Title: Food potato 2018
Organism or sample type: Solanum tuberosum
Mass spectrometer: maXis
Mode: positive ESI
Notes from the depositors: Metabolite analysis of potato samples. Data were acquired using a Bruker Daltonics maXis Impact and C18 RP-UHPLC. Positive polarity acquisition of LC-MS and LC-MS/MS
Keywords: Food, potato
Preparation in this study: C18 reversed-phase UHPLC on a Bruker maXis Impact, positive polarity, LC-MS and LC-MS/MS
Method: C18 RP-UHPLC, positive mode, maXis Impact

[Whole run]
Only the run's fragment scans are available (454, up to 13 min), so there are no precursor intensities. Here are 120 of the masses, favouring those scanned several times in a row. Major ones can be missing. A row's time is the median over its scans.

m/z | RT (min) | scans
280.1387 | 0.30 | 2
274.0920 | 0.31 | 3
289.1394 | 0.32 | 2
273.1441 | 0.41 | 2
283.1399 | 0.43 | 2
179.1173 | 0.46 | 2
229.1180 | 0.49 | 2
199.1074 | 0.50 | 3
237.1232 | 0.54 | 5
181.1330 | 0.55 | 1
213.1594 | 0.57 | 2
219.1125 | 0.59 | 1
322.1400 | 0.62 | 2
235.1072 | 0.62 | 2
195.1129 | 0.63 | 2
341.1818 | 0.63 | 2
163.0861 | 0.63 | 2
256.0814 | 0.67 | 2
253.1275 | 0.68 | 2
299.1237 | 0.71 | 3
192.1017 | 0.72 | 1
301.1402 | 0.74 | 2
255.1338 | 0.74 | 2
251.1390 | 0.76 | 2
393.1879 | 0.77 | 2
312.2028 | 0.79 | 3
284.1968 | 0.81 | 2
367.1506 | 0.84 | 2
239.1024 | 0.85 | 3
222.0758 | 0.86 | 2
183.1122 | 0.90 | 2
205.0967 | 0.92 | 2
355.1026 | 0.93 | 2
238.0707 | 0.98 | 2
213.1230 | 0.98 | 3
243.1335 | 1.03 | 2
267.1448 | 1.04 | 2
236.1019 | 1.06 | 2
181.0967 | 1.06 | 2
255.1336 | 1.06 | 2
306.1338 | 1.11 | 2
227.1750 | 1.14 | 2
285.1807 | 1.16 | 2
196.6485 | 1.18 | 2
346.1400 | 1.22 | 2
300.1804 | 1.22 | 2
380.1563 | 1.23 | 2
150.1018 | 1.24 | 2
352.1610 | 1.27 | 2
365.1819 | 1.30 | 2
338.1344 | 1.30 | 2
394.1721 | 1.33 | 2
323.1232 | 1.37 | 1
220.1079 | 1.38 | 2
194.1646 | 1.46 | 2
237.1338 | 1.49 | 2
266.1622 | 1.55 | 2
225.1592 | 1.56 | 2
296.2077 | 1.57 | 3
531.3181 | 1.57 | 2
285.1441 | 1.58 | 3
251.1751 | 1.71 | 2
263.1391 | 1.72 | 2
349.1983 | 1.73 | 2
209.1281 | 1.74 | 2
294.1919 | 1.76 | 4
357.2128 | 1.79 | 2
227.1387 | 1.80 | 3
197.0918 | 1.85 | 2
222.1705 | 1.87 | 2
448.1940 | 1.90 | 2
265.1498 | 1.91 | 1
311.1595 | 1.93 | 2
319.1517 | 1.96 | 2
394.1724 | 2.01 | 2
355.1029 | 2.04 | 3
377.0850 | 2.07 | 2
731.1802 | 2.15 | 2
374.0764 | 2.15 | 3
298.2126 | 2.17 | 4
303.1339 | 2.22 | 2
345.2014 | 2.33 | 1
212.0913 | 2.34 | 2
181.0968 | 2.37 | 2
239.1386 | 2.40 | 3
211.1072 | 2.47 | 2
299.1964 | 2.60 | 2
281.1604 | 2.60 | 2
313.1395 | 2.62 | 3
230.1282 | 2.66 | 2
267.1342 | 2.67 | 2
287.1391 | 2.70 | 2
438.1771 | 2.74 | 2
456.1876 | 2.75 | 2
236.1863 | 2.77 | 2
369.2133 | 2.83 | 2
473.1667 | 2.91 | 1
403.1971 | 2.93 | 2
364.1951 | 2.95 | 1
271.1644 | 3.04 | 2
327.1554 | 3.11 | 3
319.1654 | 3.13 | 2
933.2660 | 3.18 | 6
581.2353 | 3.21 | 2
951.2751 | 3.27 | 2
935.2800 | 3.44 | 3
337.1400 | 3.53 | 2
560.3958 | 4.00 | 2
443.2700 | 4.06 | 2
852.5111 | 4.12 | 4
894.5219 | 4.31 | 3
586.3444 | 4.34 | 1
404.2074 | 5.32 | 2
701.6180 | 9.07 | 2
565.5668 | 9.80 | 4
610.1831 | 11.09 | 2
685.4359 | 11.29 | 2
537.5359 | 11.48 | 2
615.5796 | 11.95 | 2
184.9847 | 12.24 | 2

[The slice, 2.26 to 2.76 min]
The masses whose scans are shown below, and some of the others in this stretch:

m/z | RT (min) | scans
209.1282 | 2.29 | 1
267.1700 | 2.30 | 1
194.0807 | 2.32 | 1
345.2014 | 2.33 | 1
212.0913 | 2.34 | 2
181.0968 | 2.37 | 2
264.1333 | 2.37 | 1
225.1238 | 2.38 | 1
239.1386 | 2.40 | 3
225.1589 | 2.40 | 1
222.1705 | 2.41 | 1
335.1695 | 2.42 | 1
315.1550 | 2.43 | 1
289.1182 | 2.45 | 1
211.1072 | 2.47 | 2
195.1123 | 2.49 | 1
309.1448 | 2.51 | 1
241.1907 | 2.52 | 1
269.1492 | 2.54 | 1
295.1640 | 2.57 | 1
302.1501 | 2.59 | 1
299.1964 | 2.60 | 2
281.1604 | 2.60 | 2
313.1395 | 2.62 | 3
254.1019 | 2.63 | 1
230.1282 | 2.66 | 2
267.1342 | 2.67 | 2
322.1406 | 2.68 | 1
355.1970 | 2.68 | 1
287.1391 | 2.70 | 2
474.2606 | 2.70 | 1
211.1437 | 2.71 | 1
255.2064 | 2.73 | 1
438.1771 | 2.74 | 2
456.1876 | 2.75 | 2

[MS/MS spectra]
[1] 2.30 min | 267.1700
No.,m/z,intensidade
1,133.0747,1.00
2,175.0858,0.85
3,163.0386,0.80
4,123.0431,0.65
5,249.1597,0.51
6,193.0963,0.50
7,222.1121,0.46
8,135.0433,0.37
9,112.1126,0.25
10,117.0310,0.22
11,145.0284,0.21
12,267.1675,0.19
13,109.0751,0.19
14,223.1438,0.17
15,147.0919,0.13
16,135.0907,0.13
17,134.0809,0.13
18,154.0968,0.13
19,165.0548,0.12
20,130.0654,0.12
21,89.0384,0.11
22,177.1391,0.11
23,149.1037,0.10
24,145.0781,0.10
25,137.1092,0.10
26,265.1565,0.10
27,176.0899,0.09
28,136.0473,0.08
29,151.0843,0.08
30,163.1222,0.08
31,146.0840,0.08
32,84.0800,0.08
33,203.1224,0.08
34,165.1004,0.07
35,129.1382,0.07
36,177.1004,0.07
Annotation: Precursor ion composition C14H23N2O3+; no structure assigned.
Peaks: 267.1675 precursor; 249.1597 C14H21N2O2+ (loss of H2O); 223.1438 C12H19N2O2+ (loss of C2H4O); 222.1121 C12H16NO3+ (loss of C2H7N); 193.0963 C10H13N2O2+ (loss of C4H10O); 177.1391 C11H17N2+ (loss of C3H6O3); 177.1004 C10H13N2O+ (loss of C4H10O2); 165.1004 C9H13N2O+ (loss of C5H10O2); 165.0548 C9H9O3+ (loss of C5H14N2); 163.1222 C10H15N2+ (loss of C4H8O3); 151.0843 C8H11N2O+ (loss of C6H12O2); 145.0284 C9H5O2+; 135.0433 C8H7O2+ (loss of C6H16N2O); 133.0747 C8H9N2+ (loss of C6H14O3); 130.0654 C9H8N+; 129.1382 C7H17N2+ (loss of C7H6O3); 123.0431 C7H7O2+ (loss of C7H16N2O); 112.1126 C7H14N+ (loss of C7H9NO3); 109.0751 C6H9N2+ (loss of C8H14O3); 89.0384 C7H5+ (loss of C7H18N2O3); 84.0800 C5H10N+ (loss of C9H13NO3)

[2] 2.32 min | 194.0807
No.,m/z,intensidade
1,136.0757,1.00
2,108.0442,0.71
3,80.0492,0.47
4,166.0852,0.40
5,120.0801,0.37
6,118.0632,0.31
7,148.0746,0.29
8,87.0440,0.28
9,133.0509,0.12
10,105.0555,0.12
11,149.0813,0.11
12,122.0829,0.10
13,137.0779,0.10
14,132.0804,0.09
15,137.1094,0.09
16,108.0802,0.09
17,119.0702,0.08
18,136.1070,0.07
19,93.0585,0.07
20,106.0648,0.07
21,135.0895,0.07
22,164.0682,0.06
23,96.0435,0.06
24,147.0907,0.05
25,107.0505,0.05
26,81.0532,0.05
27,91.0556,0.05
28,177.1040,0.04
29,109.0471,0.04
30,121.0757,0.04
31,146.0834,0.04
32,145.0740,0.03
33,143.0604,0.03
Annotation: The ion is C10H12NO3+.
Peaks: 166.0852 C9H12NO2+ (loss of CO); 164.0682 C9H10NO2+ (loss of CH2O); 148.0746 C9H10NO+ (loss of CH2O2); 136.0757 C8H10NO+ (loss of C2H2O2); 132.0804 C9H10N+ (loss of CH2O3); 120.0801 C8H10N+ (loss of C2H2O3); 118.0632 C8H8N+ (loss of C2H4O3); 108.0802 C7H10N+ (loss of C3H2O3); 108.0442 C6H6NO+ (loss of C4H6O2); 106.0648 C7H8N+ (loss of C3H4O3); 105.0555 C4H9O3+ (loss of C6H3N); 96.0435 C5H6NO+ (loss of C5H6O2); 87.0440 C4H7O2+ (loss of C6H5NO); 80.0492 C5H6N+ (loss of C5H6O3)

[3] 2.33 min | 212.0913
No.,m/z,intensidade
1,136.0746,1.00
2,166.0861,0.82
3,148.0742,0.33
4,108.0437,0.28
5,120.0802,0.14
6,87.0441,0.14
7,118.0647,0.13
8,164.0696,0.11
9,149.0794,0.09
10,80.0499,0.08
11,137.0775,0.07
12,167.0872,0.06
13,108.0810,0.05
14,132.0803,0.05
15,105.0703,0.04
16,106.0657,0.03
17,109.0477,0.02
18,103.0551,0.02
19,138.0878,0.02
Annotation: C10H14NO4+; most likely C10H13NO4 as [M+H]+. No structure assigned.
Structure candidates for C10H13NO4 [M+H]+, most likely first: 33% 4-[2-formyl-5-(hydroxymethyl)pyrrol-1-yl]butanoic acid, O=Cc1ccc(CO)n1CCCC(=O)O; 4% 2-[2-formyl-5-(hydroxymethyl)pyrrol-1-yl]butanoic acid, CCC(C(=O)O)n1c(C=O)ccc1CO; 63% other
Peaks: 166.0861 C9H12NO2+ (loss of CH2O2); 164.0696 C9H10NO2+ (loss of CH4O2); 148.0742 C9H10NO+ (loss of CH2O2 + H2O); 136.0746 C8H10NO+ (loss of C2H4O3); 132.0803 C9H10N+ (loss of CH4O4); 120.0802 C8H10N+ (loss of C2H4O4); 118.0647 C8H8N+ (loss of C2H6O4); 108.0810 C7H10N+ (loss of C3H4O4); 108.0437 C6H6NO+ (loss of C4H8O3); 87.0441 C4H7O2+ (loss of C6H7NO2); 80.0499 C5H6N+ (loss of C5H8O4)

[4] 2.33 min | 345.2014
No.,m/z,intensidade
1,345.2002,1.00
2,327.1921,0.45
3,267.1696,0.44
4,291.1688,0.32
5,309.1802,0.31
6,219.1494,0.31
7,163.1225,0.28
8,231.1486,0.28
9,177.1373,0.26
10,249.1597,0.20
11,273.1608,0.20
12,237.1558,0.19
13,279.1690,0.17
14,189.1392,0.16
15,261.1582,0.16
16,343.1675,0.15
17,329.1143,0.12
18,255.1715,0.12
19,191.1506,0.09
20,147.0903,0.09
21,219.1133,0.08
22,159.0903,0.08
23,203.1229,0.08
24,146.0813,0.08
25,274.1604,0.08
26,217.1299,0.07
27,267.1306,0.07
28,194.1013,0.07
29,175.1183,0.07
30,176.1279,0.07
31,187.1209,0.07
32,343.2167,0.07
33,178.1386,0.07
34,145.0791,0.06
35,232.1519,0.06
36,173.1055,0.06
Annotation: C16H29N2O6+; most likely C16H28N2O6 as [M+H]+. No structure assigned. Class: Diazines.
Peaks: 345.2002 precursor; 327.1921 C16H27N2O5+ (loss of H2O); 309.1802 C16H25N2O4+ (loss of 2 H2O); 291.1688 C16H23N2O3+ (loss of 3 H2O); 279.1690 C15H23N2O3+; 273.1608 C16H21N2O2+; 267.1696 C14H23N2O3+ (loss of C2H6O3); 267.1306 C13H19N2O4+; 261.1582 C15H21N2O2+; 255.1715 C13H23N2O3+ (loss of C3H6O3); 249.1597 C14H21N2O2+; 231.1486 C14H19N2O+; 219.1494 C13H19N2O+; 194.1013 C7H16NO5+ (loss of C9H13NO); 189.1392 C12H17N2+; 187.1209 C12H15N2+; 177.1373 C11H17N2+ (loss of C5H12O6); 176.1279 C8H18NO3+ (loss of C8H11NO3); 173.1055 C11H13N2+; 163.1225 C10H15N2+ (loss of C6H14O6); 159.0903 C10H11N2+; 146.0813 C6H12NO3+ (loss of C10H17NO3)

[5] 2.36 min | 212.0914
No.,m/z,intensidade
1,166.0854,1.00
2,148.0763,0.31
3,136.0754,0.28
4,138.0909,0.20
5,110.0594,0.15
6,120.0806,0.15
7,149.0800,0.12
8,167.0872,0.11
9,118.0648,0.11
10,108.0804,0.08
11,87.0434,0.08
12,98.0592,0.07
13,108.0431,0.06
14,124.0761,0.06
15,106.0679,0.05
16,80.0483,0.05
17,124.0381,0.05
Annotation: C10H14NO4+; most likely C10H13NO4 as [M+H]+. No structure assigned.
Structure candidates for C10H13NO4 [M+H]+, most likely first: 33% 4-[2-formyl-5-(hydroxymethyl)pyrrol-1-yl]butanoic acid, O=Cc1ccc(CO)n1CCCC(=O)O; 4% 2-[2-formyl-5-(hydroxymethyl)pyrrol-1-yl]butanoic acid, CCC(C(=O)O)n1c(C=O)ccc1CO; 63% other
Peaks: 166.0854 C9H12NO2+ (loss of CH2O2); 148.0763 C9H10NO+ (loss of CH2O2 + H2O); 138.0909 C8H12NO+ (loss of C2H2O3); 136.0754 C8H10NO+ (loss of C2H4O3); 124.0761 C7H10NO+ (loss of C3H4O3); 124.0381 C6H6NO2+ (loss of C4H8O2); 120.0806 C8H10N+ (loss of C2H4O4); 118.0648 C8H8N+ (loss of C2H6O4); 110.0594 C6H8NO+ (loss of C4H6O3); 108.0804 C7H10N+ (loss of C3H4O4); 108.0431 C6H6NO+ (loss of C4H8O3); 98.0592 C5H8NO+ (loss of C5H6O3); 87.0434 C4H7O2+ (loss of C6H7NO2); 80.0483 C5H6N+ (loss of C5H8O4)

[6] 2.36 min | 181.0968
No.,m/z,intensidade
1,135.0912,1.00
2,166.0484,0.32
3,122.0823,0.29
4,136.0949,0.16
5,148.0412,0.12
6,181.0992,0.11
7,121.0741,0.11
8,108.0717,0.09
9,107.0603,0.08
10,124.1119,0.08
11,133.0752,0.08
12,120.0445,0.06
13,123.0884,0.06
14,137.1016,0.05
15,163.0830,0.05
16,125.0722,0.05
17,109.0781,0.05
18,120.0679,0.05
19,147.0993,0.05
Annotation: The ion is C9H13N2O2+. This scan alone may not settle the call.
Peaks: 133.0752 C8H9N2+ (loss of CH4O2); 121.0741 C7H9N2+ (loss of C2H4O2); 120.0445 C7H6NO+ (loss of C2H7NO); 107.0603 C6H7N2+ (loss of C3H6O2)

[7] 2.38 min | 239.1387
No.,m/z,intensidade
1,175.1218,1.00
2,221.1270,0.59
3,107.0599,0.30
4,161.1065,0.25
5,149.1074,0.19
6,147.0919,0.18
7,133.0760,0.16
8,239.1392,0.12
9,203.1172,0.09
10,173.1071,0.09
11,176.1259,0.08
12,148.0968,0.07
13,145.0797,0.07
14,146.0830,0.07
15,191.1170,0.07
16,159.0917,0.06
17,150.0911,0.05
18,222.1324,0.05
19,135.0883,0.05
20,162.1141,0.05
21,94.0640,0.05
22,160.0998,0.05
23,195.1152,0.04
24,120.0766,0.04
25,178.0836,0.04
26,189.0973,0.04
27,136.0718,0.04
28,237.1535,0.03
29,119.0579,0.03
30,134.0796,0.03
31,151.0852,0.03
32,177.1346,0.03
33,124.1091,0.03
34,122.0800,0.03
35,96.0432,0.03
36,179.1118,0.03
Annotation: C12H19N2O3+; most likely C12H18N2O3 as [M+H]+. No structure assigned.
Peaks: 239.1392 precursor; 221.1270 C12H17N2O2+ (loss of H2O); 203.1172 C12H15N2O+ (loss of 2 H2O); 191.1170 C11H15N2O+ (loss of CH4O2); 175.1218 C11H15N2+ (loss of CH2O2 + H2O); 173.1071 C11H13N2+; 161.1065 C10H13N2+ (loss of C2H6O3); 159.0917 C10H11N2+; 150.0911 C9H12NO+ (loss of C3H7NO2); 149.1074 C9H13N2+ (loss of C3H6O3); 133.0760 C8H9N2+ (loss of C4H10O3); 107.0599 C6H7N2+ (loss of C6H12O3); 94.0640 C6H8N+ (loss of C6H11NO3)

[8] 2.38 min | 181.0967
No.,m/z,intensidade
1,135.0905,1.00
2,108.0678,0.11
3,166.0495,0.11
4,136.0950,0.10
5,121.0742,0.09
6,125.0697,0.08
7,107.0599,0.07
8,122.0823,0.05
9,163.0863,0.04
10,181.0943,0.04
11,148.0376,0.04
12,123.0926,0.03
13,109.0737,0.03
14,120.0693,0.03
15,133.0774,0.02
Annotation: The ion is C9H13N2O2+.
Peaks: 181.0943 precursor; 163.0863 C9H11N2O+ (loss of H2O); 125.0697 C6H9N2O+ (loss of C3H4O); 121.0742 C7H9N2+ (loss of C2H4O2); 107.0599 C6H7N2+ (loss of C3H6O2)

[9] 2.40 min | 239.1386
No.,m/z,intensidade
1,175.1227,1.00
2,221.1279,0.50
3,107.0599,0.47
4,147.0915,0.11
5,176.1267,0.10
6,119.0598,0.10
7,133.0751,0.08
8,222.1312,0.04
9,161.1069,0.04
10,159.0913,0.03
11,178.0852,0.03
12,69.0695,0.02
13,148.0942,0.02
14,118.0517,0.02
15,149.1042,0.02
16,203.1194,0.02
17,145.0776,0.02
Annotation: C12H19N2O3+; most likely C12H18N2O3 as [M+H]+. No structure assigned.
Peaks: 221.1279 C12H17N2O2+ (loss of H2O); 175.1227 C11H15N2+ (loss of CH2O2 + H2O); 133.0751 C8H9N2+ (loss of C4H10O3); 119.0598 C7H7N2+ (loss of C5H12O3); 107.0599 C6H7N2+ (loss of C6H12O3)

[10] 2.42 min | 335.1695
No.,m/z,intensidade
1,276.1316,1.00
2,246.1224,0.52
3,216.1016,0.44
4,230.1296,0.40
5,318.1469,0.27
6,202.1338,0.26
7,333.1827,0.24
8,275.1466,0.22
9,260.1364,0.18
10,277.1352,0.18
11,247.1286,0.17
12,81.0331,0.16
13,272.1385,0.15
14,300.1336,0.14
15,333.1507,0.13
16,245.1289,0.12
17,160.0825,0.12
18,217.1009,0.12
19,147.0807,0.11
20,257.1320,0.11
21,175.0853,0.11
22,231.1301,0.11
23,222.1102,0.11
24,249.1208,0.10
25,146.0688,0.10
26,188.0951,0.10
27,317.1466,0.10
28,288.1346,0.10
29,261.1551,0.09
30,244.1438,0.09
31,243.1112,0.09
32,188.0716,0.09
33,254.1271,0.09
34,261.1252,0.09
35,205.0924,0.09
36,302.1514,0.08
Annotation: Precursor loses H2O + NH3 to 300.1336, C2H4O2 to 275.1466, C2H5NO2 to 260.1364. Formula candidates: C16H23N4O4+ 0.28. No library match.

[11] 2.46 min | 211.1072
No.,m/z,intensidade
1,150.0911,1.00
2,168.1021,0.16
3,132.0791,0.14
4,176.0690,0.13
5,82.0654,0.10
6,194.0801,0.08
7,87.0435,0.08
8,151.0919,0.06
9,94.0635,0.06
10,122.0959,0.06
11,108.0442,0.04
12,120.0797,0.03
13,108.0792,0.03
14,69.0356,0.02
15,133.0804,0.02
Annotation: C10H15N2O3+; most likely C10H14N2O3 as [M+H]+. No structure assigned.
Peaks: 194.0801 C10H12NO3+ (loss of NH3); 176.0690 C10H10NO2+ (loss of H2O + NH3); 168.1021 C9H14NO2+ (loss of HNCO); 150.0911 C9H12NO+ (loss of CH3NO2); 132.0791 C9H10N+ (loss of CH5NO3); 122.0959 C8H12N+ (loss of C2H3NO3); 94.0635 C6H8N+ (loss of C4H7NO3); 87.0435 C4H7O2+ (loss of C6H8N2O); 82.0654 C5H8N+ (loss of C5H7NO3)

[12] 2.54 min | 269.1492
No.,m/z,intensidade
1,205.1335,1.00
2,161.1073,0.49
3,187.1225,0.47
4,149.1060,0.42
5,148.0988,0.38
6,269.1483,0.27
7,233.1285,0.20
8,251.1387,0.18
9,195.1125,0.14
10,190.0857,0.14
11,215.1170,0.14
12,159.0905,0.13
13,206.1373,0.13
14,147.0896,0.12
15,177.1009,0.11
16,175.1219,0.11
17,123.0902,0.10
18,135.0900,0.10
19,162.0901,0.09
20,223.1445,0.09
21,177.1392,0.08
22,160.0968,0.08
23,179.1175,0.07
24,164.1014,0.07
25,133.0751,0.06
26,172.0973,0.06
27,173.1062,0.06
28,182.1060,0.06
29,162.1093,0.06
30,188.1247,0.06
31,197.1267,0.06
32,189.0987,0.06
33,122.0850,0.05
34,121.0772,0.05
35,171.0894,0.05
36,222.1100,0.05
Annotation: C13H21N2O4+; most likely C13H20N2O4 as [M+H]+. No structure assigned.
Peaks: 269.1483 precursor; 251.1387 C13H19N2O3+ (loss of H2O); 233.1285 C13H17N2O2+ (loss of 2 H2O); 223.1445 C12H19N2O2+ (loss of CH2O2); 222.1100 C12H16NO3+ (loss of CH5NO); 215.1170 C13H15N2O+ (loss of 3 H2O); 205.1335 C12H17N2O+ (loss of CH2O2 + H2O); 197.1267 C10H17N2O2+ (loss of C3H4O2); 195.1125 C10H15N2O2+ (loss of C3H6O2); 190.0857 C11H12NO2+; 187.1225 C12H15N2+; 179.1175 C10H15N2O+ (loss of C3H6O3); 177.1392 C11H17N2+ (loss of C2H4O4); 177.1009 C10H13N2O+ (loss of C3H8O3); 175.1219 C11H15N2+ (loss of C2H6O4); 173.1062 C11H13N2+; 172.0973 C8H14NO3+ (loss of C5H7NO); 171.0894 C11H11N2+; 162.0901 C10H12NO+ (loss of C3H9NO3); 161.1073 C10H13N2+ (loss of C3H8O4); 160.0968 C7H14NO3+ (loss of C6H7NO); 159.0905 C10H11N2+; 149.1060 C9H13N2+ (loss of C4H8O4); 133.0751 C8H9N2+ (loss of C5H12O4); 123.0902 C7H11N2+ (loss of C6H10O4)

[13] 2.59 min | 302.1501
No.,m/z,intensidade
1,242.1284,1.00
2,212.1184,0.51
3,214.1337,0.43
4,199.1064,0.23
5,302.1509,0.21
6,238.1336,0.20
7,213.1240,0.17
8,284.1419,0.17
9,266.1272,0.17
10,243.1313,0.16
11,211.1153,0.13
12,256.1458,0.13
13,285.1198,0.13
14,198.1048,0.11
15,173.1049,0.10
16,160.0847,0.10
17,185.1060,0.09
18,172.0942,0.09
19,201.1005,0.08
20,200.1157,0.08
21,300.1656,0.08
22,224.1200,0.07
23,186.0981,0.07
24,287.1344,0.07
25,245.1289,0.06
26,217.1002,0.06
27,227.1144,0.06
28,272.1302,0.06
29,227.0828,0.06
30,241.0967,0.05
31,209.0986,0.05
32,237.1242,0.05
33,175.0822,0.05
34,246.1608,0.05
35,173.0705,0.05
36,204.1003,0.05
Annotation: C16H20N3O3+; most likely C16H19N3O3 as [M+H]+. No structure assigned.
Peaks: 302.1509 precursor; 285.1198 C16H17N2O3+ (loss of NH3); 266.1272 C16H16N3O+ (loss of 2 H2O); 246.1608 C14H20N3O+ (loss of C2O2); 245.1289 C14H17N2O2+ (loss of C2H3NO); 242.1284 C14H16N3O+ (loss of C2H4O2); 241.0967 C14H13N2O2+ (loss of C2H7NO); 238.1336 C15H16N3+ (loss of CH2O2 + H2O); 214.1337 C13H16N3+ (loss of C3H4O3); 204.1003 C12H14NO2+ (loss of C4H6N2O); 201.1005 C12H13N2O+ (loss of C4H7NO2); 200.1157 C12H14N3+ (loss of C4H6O3); 199.1064 C9H15N2O3+ (loss of C7H5N); 185.1060 C12H13N2+ (loss of C4H7NO3); 173.1049 C11H13N2+ (loss of C5H7NO3); 173.0705 C10H9N2O+ (loss of C6H11NO2); 172.0942 C8H14NO3+ (loss of C8H6N2); 160.0847 C9H10N3+ (loss of C7H10O3)

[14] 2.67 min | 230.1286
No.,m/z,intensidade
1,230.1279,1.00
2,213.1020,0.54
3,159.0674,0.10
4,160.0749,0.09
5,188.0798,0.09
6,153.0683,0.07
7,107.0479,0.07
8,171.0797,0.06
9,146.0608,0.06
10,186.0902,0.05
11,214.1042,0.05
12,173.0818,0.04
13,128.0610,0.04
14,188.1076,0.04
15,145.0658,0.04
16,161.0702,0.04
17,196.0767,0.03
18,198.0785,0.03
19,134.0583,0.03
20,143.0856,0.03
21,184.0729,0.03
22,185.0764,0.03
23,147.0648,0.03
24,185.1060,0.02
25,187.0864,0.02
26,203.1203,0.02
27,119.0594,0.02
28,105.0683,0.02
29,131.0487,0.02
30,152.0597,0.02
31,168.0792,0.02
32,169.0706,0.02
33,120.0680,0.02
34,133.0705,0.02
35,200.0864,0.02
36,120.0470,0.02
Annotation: C13H16N3O+; most likely C13H15N3O as [M+H]+. No structure assigned.
Peaks: 230.1279 precursor; 213.1020 C13H13N2O+ (loss of NH3); 188.1076 C12H14NO+ (loss of CH2N2); 188.0798 C10H10N3O+ (loss of C3H6); 187.0864 C11H11N2O+ (loss of C2H5N); 186.0902 C12H12NO+ (loss of CH4N2); 185.1060 C12H13N2+ (loss of CH3NO); 171.0797 C12H11O+ (loss of CH5N3); 161.0702 C9H9N2O+ (loss of C4H7N); 160.0749 C10H10NO+ (loss of C3H6N2); 153.0683 C12H9+ (loss of CH7N3O); 146.0608 C9H8NO+ (loss of C4H8N2); 143.0856 C11H11+ (loss of C2H5N3O); 134.0583 C8H8NO+ (loss of C5H8N2); 119.0594 C7H7N2+ (loss of C6H9NO); 107.0479 C7H7O+ (loss of C6H9N3); 105.0683 C8H9+ (loss of C5H7N3O)

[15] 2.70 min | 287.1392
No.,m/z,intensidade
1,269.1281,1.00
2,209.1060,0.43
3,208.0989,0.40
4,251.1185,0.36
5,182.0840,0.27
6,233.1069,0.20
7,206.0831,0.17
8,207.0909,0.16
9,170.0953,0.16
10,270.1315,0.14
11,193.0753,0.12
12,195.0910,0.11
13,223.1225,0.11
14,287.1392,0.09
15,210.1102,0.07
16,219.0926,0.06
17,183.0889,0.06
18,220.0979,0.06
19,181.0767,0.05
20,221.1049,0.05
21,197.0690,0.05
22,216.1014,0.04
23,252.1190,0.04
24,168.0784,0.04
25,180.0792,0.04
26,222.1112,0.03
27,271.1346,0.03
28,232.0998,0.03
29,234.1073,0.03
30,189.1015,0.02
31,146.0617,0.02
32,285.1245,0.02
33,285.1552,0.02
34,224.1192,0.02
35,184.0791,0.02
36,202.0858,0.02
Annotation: C16H19N2O3+; most likely C16H18N2O3 as [M+H]+. No structure assigned. Class: Harmala alkaloids.
Structure candidates for C16H18N2O3 [M+H]+, most likely first: 7% 5-(9H-pyrido[3,4-b]indol-1-yl)pentane-1,2,5-triol, OCC(O)CCC(O)c1nccc2c1[nH]c1ccccc12 (in silico); 5% CC(C(O)CO)C(O)c1nccc2c1[nH]c1ccccc12 (in silico); 3% OCC(O)C(O)CCc1nccc2c1[nH]c1ccccc12 (in silico); 85% other
Peaks: 287.1392 precursor; 269.1281 C16H17N2O2+ (loss of H2O); 251.1185 C16H15N2O+ (loss of 2 H2O); 233.1069 C16H13N2+ (loss of 3 H2O); 223.1225 C15H15N2+ (loss of CH2O2 + H2O); 221.1049 C15H13N2+; 219.0926 C15H11N2+; 216.1014 C13H14NO2+ (loss of C3H5NO); 209.1060 C14H13N2+ (loss of C2H6O3); 207.0909 C14H11N2+; 197.0690 C12H9N2O+ (loss of C4H10O2); 195.0910 C13H11N2+ (loss of C3H8O3); 193.0753 C13H9N2+; 181.0767 C12H9N2+ (loss of C4H10O3); 180.0792 C13H10N+ (loss of C3H9NO3); 170.0953 C12H12N+ (loss of C4H7NO3); 168.0784 C12H10N+ (loss of C4H9NO3)

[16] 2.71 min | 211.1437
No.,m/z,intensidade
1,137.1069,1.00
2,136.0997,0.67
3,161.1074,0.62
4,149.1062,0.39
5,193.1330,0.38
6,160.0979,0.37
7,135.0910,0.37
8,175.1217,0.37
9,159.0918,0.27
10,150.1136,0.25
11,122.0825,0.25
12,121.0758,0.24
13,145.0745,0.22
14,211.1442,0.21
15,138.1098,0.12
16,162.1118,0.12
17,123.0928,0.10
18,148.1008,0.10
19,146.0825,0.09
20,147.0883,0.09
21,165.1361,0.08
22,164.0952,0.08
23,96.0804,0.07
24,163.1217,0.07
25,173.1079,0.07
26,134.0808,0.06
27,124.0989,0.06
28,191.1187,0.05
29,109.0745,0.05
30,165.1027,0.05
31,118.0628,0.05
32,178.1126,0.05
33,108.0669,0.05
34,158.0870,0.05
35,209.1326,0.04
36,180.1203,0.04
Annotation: C11H19N2O2+; most likely C11H18N2O2 as [M+H]+. No structure assigned. Class: Diazines.
Peaks: 211.1442 precursor; 193.1330 C11H17N2O+ (loss of H2O); 175.1217 C11H15N2+ (loss of 2 H2O); 165.1361 C10H17N2+ (loss of CH2O2); 165.1027 C9H13N2O+ (loss of C2H6O); 163.1217 C10H15N2+ (loss of CH4O2); 161.1074 C10H13N2+; 159.0918 C10H11N2+; 149.1062 C9H13N2+ (loss of C2H6O2); 145.0745 C9H9N2+; 137.1069 C8H13N2+ (loss of C3H6O2); 121.0758 C7H9N2+ (loss of C4H10O2); 109.0745 C6H9N2+ (loss of C5H10O2); 96.0804 C6H10N+ (loss of C5H9NO2)

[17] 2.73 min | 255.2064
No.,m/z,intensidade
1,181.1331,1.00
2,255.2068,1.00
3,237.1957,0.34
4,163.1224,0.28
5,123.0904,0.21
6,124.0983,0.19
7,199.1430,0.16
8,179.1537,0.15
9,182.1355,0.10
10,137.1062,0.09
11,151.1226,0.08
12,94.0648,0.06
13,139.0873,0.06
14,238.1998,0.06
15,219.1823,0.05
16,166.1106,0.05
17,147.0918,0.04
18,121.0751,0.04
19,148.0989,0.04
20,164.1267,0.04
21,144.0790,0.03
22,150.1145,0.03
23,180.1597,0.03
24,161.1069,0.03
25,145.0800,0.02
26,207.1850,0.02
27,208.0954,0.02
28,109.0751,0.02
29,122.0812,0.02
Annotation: The ion is C14H27N2O2+.
Peaks: 255.2068 precursor; 237.1957 C14H25N2O+ (loss of H2O); 219.1823 C14H23N2+ (loss of 2 H2O); 199.1430 C10H19N2O2+ (loss of C4H8); 181.1331 C10H17N2O+ (loss of C4H10O); 179.1537 C11H19N2+ (loss of C3H8O2); 151.1226 C9H15N2+ (loss of C5H12O2); 139.0873 C7H11N2O+ (loss of C7H16O); 137.1062 C8H13N2+ (loss of C6H14O2); 123.0904 C7H11N2+ (loss of C7H16O2); 94.0648 C6H8N+ (loss of C8H19NO2)

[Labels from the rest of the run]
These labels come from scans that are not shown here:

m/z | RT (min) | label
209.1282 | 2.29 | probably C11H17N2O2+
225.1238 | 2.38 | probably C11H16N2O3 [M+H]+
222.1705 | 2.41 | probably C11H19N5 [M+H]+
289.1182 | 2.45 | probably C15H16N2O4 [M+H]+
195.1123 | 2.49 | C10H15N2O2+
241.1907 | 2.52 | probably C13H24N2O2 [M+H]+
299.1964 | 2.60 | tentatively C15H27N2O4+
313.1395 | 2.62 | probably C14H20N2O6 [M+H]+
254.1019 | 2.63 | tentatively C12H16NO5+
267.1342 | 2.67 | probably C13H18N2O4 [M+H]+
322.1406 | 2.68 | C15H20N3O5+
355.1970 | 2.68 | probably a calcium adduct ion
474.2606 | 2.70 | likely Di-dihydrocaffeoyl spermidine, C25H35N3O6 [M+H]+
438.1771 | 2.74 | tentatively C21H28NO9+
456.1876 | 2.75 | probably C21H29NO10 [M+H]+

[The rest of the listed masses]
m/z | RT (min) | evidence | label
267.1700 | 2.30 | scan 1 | C14H23N2O3+
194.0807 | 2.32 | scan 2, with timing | probably [M+H-H2O]+ of the molecule that gives 212.0913 (C10H13NO4)
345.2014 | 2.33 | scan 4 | probably C16H28N2O6 [M+H]+
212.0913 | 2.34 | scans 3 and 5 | probably C10H13NO4 [M+H]+
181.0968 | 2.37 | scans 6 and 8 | probably C9H13N2O2+
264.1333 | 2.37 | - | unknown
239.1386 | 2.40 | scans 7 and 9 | probably C12H18N2O3 [M+H]+
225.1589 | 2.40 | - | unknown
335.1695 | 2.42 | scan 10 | unknown
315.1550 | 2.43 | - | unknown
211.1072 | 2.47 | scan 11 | probably C10H14N2O3 [M+H]+
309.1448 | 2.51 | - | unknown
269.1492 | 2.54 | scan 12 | probably C13H20N2O4 [M+H]+
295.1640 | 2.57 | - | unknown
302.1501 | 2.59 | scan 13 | probably C16H19N3O3 [M+H]+
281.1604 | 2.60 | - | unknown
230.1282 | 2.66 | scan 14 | probably C13H15N3O [M+H]+
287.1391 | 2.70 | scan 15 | probably C16H18N2O3 [M+H]+
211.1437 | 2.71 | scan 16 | probably C11H18N2O2 [M+H]+
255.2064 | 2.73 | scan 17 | C14H27N2O2+

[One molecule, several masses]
- At 2.34 min, 2 masses probably come from one molecule, C10H13NO4: 212.0913 [M+H]+ and 194.0807 [M+H-H2O]+.